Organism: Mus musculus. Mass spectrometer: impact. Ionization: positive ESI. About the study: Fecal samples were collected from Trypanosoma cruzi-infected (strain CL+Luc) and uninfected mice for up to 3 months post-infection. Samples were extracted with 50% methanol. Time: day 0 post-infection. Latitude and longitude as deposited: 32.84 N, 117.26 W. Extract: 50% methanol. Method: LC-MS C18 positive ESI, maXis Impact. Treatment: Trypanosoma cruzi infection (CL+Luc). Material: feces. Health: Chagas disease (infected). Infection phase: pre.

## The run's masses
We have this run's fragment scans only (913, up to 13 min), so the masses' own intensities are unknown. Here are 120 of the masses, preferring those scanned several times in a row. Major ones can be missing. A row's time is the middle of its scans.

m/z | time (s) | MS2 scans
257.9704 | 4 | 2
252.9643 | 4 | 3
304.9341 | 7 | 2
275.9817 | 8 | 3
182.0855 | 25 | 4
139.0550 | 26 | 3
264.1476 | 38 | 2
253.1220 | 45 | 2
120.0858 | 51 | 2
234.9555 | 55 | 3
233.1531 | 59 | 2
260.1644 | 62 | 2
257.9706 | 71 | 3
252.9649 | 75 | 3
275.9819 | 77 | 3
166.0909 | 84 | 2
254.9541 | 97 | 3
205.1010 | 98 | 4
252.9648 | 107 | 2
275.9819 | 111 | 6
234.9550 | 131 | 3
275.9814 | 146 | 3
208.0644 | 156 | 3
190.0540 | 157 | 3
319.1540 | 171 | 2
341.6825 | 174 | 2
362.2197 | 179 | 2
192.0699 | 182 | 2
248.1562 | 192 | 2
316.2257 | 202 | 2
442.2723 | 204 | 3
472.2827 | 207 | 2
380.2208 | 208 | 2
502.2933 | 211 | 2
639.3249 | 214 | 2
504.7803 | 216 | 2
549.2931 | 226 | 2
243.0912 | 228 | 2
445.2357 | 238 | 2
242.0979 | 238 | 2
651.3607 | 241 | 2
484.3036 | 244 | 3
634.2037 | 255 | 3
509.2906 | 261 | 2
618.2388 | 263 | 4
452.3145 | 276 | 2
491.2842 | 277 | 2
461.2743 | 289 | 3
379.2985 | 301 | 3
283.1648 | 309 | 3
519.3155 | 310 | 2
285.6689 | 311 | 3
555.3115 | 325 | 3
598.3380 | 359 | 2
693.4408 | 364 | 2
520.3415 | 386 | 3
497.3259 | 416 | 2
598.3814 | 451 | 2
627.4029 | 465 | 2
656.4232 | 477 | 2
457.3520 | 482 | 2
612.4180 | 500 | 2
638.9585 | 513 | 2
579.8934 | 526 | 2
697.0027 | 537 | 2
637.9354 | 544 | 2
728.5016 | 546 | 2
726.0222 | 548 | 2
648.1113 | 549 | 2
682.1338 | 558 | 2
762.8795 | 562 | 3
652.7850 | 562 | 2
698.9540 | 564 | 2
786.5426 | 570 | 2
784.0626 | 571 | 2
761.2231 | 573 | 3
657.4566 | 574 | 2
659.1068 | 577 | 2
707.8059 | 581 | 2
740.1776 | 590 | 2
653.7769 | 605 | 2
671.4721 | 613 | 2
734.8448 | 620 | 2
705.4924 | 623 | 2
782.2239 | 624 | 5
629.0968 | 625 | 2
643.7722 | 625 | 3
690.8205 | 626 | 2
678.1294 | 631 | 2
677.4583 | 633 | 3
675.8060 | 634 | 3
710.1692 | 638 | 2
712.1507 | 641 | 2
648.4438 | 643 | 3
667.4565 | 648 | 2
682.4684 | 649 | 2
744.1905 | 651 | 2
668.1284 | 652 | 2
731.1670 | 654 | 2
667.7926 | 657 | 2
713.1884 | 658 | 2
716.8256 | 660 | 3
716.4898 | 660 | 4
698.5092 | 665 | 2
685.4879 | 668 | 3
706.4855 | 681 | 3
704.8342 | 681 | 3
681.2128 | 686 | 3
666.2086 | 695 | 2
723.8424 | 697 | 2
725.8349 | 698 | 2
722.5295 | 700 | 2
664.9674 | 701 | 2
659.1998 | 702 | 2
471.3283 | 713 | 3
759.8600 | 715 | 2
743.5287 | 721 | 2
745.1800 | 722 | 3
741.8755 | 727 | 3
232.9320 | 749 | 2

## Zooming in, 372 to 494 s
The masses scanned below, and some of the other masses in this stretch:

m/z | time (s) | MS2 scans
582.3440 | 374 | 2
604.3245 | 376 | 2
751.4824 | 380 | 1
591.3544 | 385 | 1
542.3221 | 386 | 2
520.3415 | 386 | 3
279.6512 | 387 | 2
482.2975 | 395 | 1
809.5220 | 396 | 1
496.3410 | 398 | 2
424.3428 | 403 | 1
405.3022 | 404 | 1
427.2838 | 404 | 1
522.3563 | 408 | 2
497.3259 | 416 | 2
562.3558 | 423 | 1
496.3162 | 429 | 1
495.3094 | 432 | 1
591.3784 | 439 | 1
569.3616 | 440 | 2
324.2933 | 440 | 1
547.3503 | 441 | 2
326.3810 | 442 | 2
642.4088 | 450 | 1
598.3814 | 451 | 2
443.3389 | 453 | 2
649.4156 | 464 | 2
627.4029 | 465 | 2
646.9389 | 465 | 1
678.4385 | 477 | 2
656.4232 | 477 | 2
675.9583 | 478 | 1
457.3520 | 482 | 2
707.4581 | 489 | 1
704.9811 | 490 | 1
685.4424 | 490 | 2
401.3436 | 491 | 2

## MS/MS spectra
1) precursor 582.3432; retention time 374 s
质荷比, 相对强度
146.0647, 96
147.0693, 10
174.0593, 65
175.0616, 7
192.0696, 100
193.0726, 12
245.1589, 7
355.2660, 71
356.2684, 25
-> The ion is C34H48NO7+. This scan alone may not settle the call.

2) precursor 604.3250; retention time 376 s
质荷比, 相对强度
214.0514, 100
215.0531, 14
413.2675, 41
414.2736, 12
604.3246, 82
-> Tentative composition C34H47NNaO7+.
Peak formulas, by exact mass:
m/z 214.0514 C12H8NO3+
m/z 604.3246 precursor
Chance of each structure for C34H47NO7 [M+Na]+:
CC(CCC(=O)O)C1CCC2C3C(O)CC4CC(OC(=O)CC5C(=O)Nc6ccccc65)CCC4(C)C3CC(O)C12C (in silico), p=0.23
other, p=0.77

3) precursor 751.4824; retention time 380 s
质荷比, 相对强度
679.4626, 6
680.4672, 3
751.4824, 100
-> Tentative composition C36H72NaO14+. Another ion of the same compound would help confirm this.

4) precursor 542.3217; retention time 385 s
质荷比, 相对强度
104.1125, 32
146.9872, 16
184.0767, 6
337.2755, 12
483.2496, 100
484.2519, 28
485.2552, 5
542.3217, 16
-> Likely formula C26H50NO7P ([M+Na]+, ion C26H50NNaO7P+). Class: Glycerophospholipids.
Peak formulas, by exact mass:
m/z 184.0767 C12H10NO+
m/z 483.2496 C23H41NaO7P+ loss of C3H9N
m/z 542.3217 precursor

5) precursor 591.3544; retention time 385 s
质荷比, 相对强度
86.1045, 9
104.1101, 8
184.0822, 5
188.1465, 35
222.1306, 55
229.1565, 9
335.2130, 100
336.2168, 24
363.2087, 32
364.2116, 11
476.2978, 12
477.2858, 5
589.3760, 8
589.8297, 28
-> Tentative composition C34H47N4O5+.
Peak formulas, by exact mass:
m/z 222.1306 C16H16N+
m/z 229.1565 C11H21N2O3+
m/z 363.2087 C23H27N2O2+
m/z 477.2858 C28H37N4O3+

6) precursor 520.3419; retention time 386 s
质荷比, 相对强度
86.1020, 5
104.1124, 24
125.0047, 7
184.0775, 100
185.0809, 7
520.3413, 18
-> Elutes with scan 4, and the two masses fit one molecule, C26H50NO7P, as [M+Na]+ there and [M+H]+ here. LPC 18:2, C26H50NO7P, [M+H]+ (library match). Belongs to lysophosphatidylcholine.
Peak formulas, by exact mass:
m/z 184.0775 C12H10NO+
m/z 520.3413 precursor

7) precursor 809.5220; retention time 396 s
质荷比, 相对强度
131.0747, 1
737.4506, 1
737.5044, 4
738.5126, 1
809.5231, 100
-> Tentative composition C39H78NaO15+. Another ion of the same compound would help confirm this.

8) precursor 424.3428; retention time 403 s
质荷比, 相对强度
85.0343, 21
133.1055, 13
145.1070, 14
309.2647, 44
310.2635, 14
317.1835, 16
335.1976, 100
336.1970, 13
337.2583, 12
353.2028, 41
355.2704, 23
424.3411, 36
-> Tentative composition C25H46NO4+. This scan alone may not settle the call. Some main peaks are unassigned, so the spectrum may be mixed.

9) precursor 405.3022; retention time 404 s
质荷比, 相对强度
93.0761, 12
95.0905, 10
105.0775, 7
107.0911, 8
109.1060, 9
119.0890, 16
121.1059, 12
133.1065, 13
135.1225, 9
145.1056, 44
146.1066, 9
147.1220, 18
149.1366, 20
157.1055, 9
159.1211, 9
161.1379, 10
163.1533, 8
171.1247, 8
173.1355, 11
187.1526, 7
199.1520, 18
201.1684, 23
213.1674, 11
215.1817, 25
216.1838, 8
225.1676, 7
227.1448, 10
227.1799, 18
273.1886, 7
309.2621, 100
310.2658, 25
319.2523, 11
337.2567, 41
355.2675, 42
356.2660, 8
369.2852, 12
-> The ion is C25H41O4+. This scan alone may not settle the call.

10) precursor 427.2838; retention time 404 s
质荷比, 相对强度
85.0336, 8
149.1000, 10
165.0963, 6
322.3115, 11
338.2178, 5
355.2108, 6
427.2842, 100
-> Tentative composition C25H40NaO4+. Another ion of the same compound would help confirm this.

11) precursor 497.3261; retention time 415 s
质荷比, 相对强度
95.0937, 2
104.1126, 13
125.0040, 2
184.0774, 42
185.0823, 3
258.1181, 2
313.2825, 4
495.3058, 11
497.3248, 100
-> Tentative composition C29H46NaO5+. This scan alone may not settle the call.

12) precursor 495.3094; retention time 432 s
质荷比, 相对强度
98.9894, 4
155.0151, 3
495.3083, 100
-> Tentative composition C24H48O8P+. This scan alone may not settle the call.

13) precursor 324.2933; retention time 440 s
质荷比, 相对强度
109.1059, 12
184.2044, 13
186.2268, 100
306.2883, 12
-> Tentative composition C20H38NO2+. This scan alone may not settle the call. Some main peaks are unassigned, so the spectrum may be mixed.

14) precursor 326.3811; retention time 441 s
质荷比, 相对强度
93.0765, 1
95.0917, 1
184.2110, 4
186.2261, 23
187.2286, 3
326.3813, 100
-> Tentative composition C22H48N+. This scan alone may not settle the call.

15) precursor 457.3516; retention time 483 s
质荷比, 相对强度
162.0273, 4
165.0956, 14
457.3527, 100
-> Tentative composition C26H49O6+. This scan alone may not settle the call.

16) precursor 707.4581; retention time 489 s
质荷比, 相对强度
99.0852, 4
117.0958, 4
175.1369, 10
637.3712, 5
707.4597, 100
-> Tentative composition C34H68NaO13+. This scan alone may not settle the call.

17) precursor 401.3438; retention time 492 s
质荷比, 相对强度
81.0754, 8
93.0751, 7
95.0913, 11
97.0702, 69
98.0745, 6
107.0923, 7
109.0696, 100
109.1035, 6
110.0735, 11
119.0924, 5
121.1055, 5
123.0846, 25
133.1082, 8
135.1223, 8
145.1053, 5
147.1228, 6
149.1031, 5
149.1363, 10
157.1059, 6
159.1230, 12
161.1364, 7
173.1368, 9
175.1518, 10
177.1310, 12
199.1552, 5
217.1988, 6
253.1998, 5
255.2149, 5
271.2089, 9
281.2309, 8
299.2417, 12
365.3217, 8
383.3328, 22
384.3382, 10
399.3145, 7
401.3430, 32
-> Likely formula C27H44O2 ([M+H]+, ion C27H45O2+). Some main peaks are unassigned, so the spectrum may be mixed.

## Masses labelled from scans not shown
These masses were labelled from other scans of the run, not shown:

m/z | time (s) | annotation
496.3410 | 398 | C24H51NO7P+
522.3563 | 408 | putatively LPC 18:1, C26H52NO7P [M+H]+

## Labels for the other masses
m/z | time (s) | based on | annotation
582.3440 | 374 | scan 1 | probably C34H48NO7+
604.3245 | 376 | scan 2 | tentatively C34H47NNaO7+
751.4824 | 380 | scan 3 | tentatively C36H72NaO14+
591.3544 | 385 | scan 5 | tentatively C34H47N4O5+
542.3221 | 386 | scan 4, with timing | probably [M+Na]+ of the molecule that gives 520.3415 (putatively LPC 18:2)
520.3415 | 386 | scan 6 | putatively LPC 18:2, C26H50NO7P [M+H]+
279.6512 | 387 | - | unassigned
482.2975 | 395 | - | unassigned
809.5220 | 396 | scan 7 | tentatively C39H78NaO15+
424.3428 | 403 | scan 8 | tentatively C25H46NO4+ (the spectrum may be mixed)
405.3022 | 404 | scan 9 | probably C25H41O4+
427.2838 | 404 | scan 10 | tentatively C25H40NaO4+
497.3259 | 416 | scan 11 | tentatively C29H46NaO5+
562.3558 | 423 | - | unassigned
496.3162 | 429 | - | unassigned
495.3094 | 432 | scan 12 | tentatively C24H48O8P+
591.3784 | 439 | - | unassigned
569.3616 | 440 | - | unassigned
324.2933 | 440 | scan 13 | tentatively C20H38NO2+ (the spectrum may be mixed)
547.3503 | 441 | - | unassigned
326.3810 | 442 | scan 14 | tentatively C22H48N+
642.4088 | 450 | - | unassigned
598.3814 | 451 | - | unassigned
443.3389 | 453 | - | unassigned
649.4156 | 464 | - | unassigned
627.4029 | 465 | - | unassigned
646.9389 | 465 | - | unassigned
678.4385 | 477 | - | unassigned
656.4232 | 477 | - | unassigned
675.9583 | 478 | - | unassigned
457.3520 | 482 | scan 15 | tentatively C26H49O6+
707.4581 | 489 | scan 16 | tentatively C34H68NaO13+
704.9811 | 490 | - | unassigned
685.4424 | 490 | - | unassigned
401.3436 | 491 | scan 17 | probably C27H44O2 [M+H]+ (the spectrum may be mixed)

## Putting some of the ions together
- At 386 s, 2 masses probably come from one molecule, putatively LPC 18:2 (C26H50NO7P): 520.3415 [M+H]+ and 542.3221 [M+Na]+.